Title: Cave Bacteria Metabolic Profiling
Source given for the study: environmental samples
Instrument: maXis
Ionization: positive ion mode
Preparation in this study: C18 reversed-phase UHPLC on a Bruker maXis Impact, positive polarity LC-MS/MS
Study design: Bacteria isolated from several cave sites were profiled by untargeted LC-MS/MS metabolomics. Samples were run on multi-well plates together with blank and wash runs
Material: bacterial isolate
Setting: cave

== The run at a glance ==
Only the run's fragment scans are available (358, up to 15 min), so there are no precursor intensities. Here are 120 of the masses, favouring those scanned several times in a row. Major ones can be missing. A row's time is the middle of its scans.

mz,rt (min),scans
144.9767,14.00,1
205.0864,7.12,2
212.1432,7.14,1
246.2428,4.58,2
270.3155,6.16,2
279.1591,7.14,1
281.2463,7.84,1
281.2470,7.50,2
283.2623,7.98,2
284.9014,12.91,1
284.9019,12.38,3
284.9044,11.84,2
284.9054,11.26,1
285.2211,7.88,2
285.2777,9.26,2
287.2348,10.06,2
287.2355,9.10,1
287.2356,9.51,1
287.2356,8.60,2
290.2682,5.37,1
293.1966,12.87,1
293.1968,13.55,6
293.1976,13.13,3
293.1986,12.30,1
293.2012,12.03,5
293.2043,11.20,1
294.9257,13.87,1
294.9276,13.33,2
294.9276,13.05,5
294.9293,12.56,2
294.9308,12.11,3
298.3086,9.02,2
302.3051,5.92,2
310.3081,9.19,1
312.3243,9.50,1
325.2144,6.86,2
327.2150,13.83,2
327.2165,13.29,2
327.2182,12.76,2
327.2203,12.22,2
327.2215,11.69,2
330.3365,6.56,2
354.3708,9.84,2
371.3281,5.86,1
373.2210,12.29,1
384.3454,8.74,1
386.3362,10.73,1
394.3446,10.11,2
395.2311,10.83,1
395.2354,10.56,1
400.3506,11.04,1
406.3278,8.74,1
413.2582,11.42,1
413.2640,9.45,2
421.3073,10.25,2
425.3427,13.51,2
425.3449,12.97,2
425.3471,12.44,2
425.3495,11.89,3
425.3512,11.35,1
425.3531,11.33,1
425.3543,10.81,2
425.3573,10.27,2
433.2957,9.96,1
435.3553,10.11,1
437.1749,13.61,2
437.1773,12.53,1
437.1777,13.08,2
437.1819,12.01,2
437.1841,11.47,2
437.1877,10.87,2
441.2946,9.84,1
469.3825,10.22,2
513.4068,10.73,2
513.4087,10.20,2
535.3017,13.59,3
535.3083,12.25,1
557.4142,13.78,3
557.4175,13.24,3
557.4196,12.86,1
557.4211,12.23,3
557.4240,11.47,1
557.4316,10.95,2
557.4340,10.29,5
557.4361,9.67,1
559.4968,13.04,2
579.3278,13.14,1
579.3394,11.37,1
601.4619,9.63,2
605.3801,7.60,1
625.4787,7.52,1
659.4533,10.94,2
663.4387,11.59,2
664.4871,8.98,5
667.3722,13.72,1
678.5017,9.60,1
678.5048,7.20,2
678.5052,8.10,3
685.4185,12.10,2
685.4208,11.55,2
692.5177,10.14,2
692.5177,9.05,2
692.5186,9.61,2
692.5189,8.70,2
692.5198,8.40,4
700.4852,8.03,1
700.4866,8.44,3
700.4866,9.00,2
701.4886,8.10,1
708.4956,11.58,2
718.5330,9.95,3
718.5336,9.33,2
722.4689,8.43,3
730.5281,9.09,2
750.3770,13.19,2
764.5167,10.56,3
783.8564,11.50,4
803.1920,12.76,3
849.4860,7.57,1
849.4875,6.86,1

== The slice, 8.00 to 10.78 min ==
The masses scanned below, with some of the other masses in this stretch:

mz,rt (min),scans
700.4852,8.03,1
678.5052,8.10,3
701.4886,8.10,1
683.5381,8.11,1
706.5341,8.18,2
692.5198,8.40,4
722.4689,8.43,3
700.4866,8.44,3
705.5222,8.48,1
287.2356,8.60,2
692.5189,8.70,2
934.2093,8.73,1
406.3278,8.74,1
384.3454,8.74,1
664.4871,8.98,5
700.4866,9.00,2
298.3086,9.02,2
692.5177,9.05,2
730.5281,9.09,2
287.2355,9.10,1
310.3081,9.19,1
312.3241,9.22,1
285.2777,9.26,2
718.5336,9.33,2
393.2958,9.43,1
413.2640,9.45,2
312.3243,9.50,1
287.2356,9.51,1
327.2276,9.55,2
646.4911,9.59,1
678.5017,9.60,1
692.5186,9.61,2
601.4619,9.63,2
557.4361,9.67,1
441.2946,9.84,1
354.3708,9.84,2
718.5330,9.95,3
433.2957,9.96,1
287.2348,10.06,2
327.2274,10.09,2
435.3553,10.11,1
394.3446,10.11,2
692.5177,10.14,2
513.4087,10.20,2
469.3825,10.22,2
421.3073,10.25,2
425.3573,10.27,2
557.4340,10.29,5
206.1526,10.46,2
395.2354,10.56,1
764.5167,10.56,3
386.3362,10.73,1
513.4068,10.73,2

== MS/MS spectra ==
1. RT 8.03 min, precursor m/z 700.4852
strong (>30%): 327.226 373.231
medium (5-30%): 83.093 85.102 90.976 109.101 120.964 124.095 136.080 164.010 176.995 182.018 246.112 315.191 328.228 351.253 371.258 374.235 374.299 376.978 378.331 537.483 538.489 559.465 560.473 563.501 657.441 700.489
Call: Tentative composition C36H72NNaO8P+. This ion alone may not settle the call. (p = 0.52).
Assigned peaks:
  85.102 C6H13+
  109.101 C8H13+
  182.018 C2H10NNaO5P+
  560.473 C35H62NO4+
  563.501 C34H68NaO4+
  657.441 C34H67NaO8P+ loss of C2H5N
  700.489 C36H72NNaO8P+ (precursor)

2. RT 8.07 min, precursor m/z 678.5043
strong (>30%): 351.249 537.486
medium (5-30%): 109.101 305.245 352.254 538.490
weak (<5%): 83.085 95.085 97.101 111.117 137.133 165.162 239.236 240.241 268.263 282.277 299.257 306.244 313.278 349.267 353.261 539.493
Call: [M+H]+ of PE 31:0, C36H72NO8P (rule-based lipid annotation). Only the total of carbons and double bonds is known.
Assigned peaks:
  95.085 C7H11+
  109.101 C8H13+
  239.236 C16H31O+
  305.245 C20H33O2+
  537.486 C34H65O4+

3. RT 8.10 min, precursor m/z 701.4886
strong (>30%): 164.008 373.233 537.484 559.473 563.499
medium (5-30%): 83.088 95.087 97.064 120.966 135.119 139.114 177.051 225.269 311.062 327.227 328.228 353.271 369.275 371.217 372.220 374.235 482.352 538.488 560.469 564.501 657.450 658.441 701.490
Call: Fragments with one fitting formula: 95.087 C7H11+.

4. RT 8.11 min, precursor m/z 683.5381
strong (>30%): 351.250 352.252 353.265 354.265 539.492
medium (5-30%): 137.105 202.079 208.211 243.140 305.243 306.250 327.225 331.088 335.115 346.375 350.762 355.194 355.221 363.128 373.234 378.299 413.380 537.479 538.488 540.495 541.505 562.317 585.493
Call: Tentative formulas, best first: C40H76O6P+, score 0.22.

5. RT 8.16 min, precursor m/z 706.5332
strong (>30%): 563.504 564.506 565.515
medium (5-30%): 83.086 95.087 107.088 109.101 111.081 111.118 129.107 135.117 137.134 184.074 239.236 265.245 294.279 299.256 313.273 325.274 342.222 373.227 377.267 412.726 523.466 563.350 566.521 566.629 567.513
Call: Mass differences fit C2H8NO4P to 565.515. Fragments with one fitting formula: 137.134 C10H17+, 111.118 C8H15+, 95.087 C7H11+, 83.086 C6H11+. Tentative formulas, best first: C38H77NO8P+, score 0.21.

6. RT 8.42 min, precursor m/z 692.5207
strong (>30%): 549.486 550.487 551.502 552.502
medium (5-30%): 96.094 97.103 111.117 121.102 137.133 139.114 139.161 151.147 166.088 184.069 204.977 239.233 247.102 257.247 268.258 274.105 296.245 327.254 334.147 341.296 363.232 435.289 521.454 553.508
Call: Tentative composition C37H75NO8P+. (p = 0.90). Likely class: Glycerophospholipids.
Assigned peaks:
  111.117 C8H15+
  121.102 C9H13+
  137.133 C10H17+
  151.147 C11H19+
  166.088 C9H12NO2+
  257.247 C16H33O2+
  327.254 C19H35O4+
  435.289 C22H44O6P+
  521.454 C33H61O4+
  551.502 C35H67O4+
  552.502 C34H66NO4+

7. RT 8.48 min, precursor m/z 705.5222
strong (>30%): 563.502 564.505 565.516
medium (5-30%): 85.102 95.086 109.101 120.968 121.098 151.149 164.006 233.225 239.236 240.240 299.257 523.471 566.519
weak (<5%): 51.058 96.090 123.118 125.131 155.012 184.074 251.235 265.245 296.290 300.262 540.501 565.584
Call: Mass differences fit C2H8NO4P to 564.505. Fragments with one fitting formula: 151.149 C11H19+, 85.102 C6H13+.

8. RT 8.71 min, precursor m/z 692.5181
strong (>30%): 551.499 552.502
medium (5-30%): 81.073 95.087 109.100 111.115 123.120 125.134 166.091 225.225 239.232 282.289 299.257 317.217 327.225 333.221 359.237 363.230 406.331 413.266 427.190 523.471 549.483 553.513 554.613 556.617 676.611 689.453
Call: Likely the lipid PE 32:0 (C37H74NO8P, [M+H]+). (p = 0.74).
Assigned peaks:
  95.087 C7H11+
  109.100 C8H13+
  111.115 C8H15+
  125.134 C9H17+
  299.257 C18H35O3+
  413.266 C19H42O7P+
  523.471 C33H63O4+

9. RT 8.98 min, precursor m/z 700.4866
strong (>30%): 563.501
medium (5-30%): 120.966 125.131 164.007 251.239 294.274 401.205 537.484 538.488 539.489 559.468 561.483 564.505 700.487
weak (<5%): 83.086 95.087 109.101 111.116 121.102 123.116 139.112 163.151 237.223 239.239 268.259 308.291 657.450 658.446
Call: Likely the lipid PE 31:0 (C36H72NO8P, [M+Na]+). (p = 0.84).
Assigned peaks:
  125.131 C9H17+
  164.007 C2H8NNaO4P+
  239.239 C16H31O+
  251.239 C17H31O+
  294.274 C17H37NNaO+
  401.205 C18H35NaO6P+
  559.468 C34H64NaO4+
  563.501 C34H68NaO4+
  657.450 C34H67NaO8P+ loss of C2H5N
  658.446 C33H66NNaO8P+ loss of C3H6
  700.487 C36H72NNaO8P+ (precursor)

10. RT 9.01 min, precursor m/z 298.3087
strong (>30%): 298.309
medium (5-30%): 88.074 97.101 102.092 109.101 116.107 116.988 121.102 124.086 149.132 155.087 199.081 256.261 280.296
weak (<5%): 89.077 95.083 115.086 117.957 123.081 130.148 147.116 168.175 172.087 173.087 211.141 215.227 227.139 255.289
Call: Tentative composition C19H40NO+.

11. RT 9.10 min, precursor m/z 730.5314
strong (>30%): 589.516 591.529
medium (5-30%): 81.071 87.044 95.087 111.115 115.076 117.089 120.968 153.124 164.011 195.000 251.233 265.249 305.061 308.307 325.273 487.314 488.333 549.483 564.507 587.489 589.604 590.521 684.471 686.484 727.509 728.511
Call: Tentative composition C40H77NO8P+.
Assigned peaks:
  81.071 C6H9+
  87.044 C4H7O2+
  95.087 C7H11+
  111.115 C8H15+
  115.076 C6H11O2+
  117.089 C6H13O2+
  120.968 C2H2O4P+
  164.011 C4H7NO4P+
  325.273 C20H37O3+
  488.333 C22H51NO8P+
  564.507 C32H71NO4P+
  589.516 C38H69O4+
  686.484 C37H69NO8P+ loss of C3H8

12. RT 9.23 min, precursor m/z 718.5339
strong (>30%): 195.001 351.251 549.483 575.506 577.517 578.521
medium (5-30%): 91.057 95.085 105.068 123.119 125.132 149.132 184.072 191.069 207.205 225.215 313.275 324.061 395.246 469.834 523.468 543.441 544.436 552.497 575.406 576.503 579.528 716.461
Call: Tentative composition C39H77NO8P+. (p = 0.74).
Assigned peaks:
  95.085 C7H11+
  125.132 C9H17+
  149.132 C11H17+
  184.072 C5H15NO4P+
  191.069 C11H11O3+
  313.275 C19H37O3+
  351.251 C21H35O4+
  575.406 C31H60O7P+
  575.506 C37H67O4+
  576.503 C36H66NO4+
  577.517 C37H69O4+

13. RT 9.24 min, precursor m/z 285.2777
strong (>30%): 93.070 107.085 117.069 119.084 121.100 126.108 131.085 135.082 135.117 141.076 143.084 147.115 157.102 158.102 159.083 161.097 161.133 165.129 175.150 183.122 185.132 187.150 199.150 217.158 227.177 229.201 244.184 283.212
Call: Tentative composition C18H37O2+. A better scan would help confirm this. Some main peaks are unassigned, so the spectrum may be mixed.

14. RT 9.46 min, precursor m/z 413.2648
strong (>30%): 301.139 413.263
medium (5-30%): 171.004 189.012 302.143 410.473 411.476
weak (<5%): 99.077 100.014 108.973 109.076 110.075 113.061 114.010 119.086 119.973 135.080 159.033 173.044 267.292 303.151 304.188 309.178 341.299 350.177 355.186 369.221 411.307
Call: Ion C24H38NaO4+, likely [M+Na]+ of C24H38O4; structure open. (p = 0.90).
Assigned peaks:
  113.061 C6H9O2+
  119.086 C9H11+
  135.080 C9H11O+
  301.139 C16H22NaO4+
  413.263 C24H38NaO4+ (precursor)
Ranked candidates for C24H38O4 [M+Na]+:
  Dioctyl Phthalate, CCCCCCCCOC(=O)c1ccccc1C(=O)OCCCCCCCC, p=0.24
  Diisooctyl phthalate, CC(C)CCCCCOC(=O)c1ccccc1C(=O)OCCCCCC(C)C, p=0.17
  2-O-(2-ethylhexyl) 1-O-octyl benzene-1,2-dicarboxylate, CCCCCCCCOC(=O)c1ccccc1C(=O)OCC(CC)CCCC, p=0.06
  CCCCCCC(C)OC(=O)c1ccccc1C(=O)OC(C)CCCCCC, p=0.04
  other, p=0.49

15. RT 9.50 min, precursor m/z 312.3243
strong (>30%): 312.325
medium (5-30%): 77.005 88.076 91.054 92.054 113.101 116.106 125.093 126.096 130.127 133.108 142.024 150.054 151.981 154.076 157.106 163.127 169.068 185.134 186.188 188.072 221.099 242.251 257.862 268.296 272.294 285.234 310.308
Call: Tentative composition C20H42NO+. A better scan would help confirm this.

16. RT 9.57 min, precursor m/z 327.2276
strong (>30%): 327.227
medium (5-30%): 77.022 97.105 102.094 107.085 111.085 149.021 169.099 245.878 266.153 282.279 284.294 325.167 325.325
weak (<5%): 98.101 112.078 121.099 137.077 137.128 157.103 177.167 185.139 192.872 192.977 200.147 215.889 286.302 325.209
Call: Tentative composition C20H32NaO2+. This ion alone may not settle the call.

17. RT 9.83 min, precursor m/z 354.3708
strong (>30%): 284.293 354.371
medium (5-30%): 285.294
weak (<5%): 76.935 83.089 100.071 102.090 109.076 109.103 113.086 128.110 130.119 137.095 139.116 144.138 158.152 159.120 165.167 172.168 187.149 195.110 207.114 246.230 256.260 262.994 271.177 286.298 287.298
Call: Ion C23H48NO+, likely [M+H]+ of C23H47NO; structure open. (p = 0.90).
Assigned peaks:
  102.090 C5H12NO+
  109.103 C8H13+
  144.138 C8H18NO+
  172.168 C10H22NO+
  284.293 C18H38NO+ loss of C5H10
  354.371 C23H48NO+ (precursor)
Ranked candidates for C23H47NO [M+H]+:
  N-(3-methylbutyl)octadecanamide, CCCCCCCCCCCCCCCCCC(=O)NCCC(C)C, p=0.09
  amylamine-C18:0, CCCCCCCCCCCCCCCCCC(=O)NCCCCC, p=0.07
  other, p=0.84

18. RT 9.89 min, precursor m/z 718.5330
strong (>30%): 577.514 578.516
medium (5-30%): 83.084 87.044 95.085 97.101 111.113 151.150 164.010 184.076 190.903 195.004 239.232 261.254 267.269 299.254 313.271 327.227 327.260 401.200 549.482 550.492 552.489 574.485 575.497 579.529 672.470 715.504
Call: Tentative composition C39H77NO8P+. (p = 0.85).
Assigned peaks:
  83.084 C6H11+
  87.044 C4H7O2+
  95.085 C7H11+
  97.101 C7H13+
  151.150 C11H19+
  164.010 C4H7NO4P+
  184.076 C12H10NO+
  195.004 C5H8O6P+
  267.269 C18H35O+
  313.271 C19H37O3+
  574.485 C36H64NO4+

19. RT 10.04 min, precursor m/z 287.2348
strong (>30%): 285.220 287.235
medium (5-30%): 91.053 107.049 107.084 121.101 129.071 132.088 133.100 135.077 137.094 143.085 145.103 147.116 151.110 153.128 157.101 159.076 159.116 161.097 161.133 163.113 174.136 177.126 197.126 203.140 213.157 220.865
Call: Tentative composition C20H31O+. (p = 0.77).
Assigned peaks:
  91.053 C7H7+
  107.049 C7H7O+
  107.084 C8H11+
  121.101 C9H13+
  129.071 C10H9+
  133.100 C10H13+
  137.094 C9H13O+
  143.085 C11H11+
  145.103 C11H13+
  147.116 C11H15+
  153.128 C10H17O+
  157.101 C12H13+
  159.116 C12H15+
  161.097 C11H13O+
  161.133 C12H17+
  163.113 C11H15O+
  177.126 C12H17O+
  287.235 C20H31O+ (precursor)

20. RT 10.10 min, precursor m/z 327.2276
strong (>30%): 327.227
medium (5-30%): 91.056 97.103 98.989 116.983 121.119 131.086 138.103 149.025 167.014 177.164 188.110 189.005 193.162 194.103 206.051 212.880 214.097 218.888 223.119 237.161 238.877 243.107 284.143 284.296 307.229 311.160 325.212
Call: Tentative composition C20H32NaO2+. This ion alone may not settle the call.

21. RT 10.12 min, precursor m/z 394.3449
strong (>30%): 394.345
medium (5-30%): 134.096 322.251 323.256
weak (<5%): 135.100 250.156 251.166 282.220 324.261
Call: Likely DODPA, CC(C)(C)CC(C)(C)c1ccc(Nc2ccc(C(C)(C)CC(C)(C)C)cc2)cc1 (C28H43N, [M+H]+). (p = 0.71). Likely class: Benzene and substituted derivatives.
Assigned peaks:
  134.096 C9H12N+
  322.251 C23H32N+ loss of C5H12
  394.345 C28H44N+ (precursor)
Ranked candidates for C28H43N [M+H]+:
  DODPA, CC(C)(C)CC(C)(C)c1ccc(Nc2ccc(C(C)(C)CC(C)(C)C)cc2)cc1, p=0.71
  CCCCCC(C)(C)c1ccc(Nc2ccc(C(C)(C)CCCCC)cc2)cc1, p=0.12
  CCC(C)(C)C(C)(C)c1ccc(Nc2ccc(C(C)(C)C(C)(C)CC)cc2)cc1, p=0.04
  other, p=0.13

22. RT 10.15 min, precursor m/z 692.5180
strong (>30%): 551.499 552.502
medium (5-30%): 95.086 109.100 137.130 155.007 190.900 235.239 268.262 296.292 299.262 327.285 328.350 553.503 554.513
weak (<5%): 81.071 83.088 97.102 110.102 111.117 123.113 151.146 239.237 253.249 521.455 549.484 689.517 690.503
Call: Likely the lipid PE 32:0 (C37H74NO8P, [M+H]+). (p = 0.74).
Assigned peaks:
  95.086 C7H11+
  109.100 C8H13+
  268.262 C17H34NO+
  296.292 C19H38NO+
  552.502 C34H66NO4+

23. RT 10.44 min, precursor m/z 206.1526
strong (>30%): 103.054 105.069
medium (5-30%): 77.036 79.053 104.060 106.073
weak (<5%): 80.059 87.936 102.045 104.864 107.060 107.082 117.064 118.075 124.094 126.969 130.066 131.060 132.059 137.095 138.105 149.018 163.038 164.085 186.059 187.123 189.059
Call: Tentative composition C13H20NO+. A better scan would help confirm this. (p = 0.84).
Assigned peaks:
  79.053 C6H7+
  103.054 C8H7+
  105.069 C8H9+

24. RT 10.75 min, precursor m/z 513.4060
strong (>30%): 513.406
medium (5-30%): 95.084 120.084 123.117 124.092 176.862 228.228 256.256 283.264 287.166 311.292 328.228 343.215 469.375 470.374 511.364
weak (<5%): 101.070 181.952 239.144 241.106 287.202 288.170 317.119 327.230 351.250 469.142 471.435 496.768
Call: Fragments with one fitting formula: 101.070 C4H9N2O+.

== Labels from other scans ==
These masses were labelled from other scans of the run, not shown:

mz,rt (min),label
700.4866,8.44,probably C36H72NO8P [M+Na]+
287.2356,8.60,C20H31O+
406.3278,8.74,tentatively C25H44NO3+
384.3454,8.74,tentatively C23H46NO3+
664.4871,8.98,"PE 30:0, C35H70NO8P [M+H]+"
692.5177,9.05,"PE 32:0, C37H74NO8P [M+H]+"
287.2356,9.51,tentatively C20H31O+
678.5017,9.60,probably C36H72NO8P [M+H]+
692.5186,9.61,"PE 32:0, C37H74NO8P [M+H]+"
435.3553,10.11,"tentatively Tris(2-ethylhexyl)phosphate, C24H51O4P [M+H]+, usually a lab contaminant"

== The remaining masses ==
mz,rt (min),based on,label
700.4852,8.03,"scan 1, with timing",probably [M+Na]+ of the molecule that gives 678.5052 (PE 31:0)
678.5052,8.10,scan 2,"PE 31:0, C36H72NO8P [M+H]+"
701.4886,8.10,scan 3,unknown
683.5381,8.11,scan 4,unknown
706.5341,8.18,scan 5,unknown
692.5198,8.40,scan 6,tentatively C37H75NO8P+
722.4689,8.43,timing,probably [M+2Na-H]+ of the molecule that gives 700.4866 (C36H72NO8P)
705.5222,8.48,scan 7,unknown
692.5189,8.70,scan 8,"likely PE 32:0, C37H74NO8P [M+H]+"
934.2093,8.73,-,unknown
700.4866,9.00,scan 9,"likely PE 31:0, C36H72NO8P [M+Na]+"
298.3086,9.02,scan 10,tentatively C19H40NO+
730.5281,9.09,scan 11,tentatively C40H77NO8P+
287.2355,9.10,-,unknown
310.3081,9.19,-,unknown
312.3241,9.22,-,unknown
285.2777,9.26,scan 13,tentatively C18H37O2+ (the spectrum may be mixed)
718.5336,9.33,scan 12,tentatively C39H77NO8P+
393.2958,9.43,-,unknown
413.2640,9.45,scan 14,probably C24H38O4 [M+Na]+
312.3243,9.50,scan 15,tentatively C20H42NO+
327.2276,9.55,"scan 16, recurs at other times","tentatively C20H32NaO2+ (perhaps background, or a peak's tail)"
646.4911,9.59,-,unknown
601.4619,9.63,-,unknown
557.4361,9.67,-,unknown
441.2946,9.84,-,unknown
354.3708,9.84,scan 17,probably C23H47NO [M+H]+
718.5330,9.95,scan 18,tentatively C39H77NO8P+
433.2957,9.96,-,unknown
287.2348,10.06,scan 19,tentatively C20H31O+
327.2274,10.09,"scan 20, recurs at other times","tentatively C20H32NaO2+ (perhaps background, or a peak's tail)"
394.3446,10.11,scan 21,"likely DODPA, C28H43N [M+H]+, usually a lab contaminant"
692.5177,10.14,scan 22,"likely PE 32:0, C37H74NO8P [M+H]+"
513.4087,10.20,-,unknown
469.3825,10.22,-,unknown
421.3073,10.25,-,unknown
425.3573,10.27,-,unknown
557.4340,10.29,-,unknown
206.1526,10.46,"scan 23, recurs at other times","tentatively C13H20NO+ (perhaps background, or a peak's tail)"
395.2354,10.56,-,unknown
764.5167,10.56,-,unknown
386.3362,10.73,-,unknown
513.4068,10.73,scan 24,unknown

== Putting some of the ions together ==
- At 8.10 min, 2 masses probably come from one molecule, PE 31:0 (C36H72NO8P): 678.5052 [M+H]+ and 700.4852 [M+Na]+.
- At 8.44 min, 2 masses probably come from one molecule, C36H72NO8P: 700.4866 [M+Na]+ and 722.4689 [M+2Na-H]+.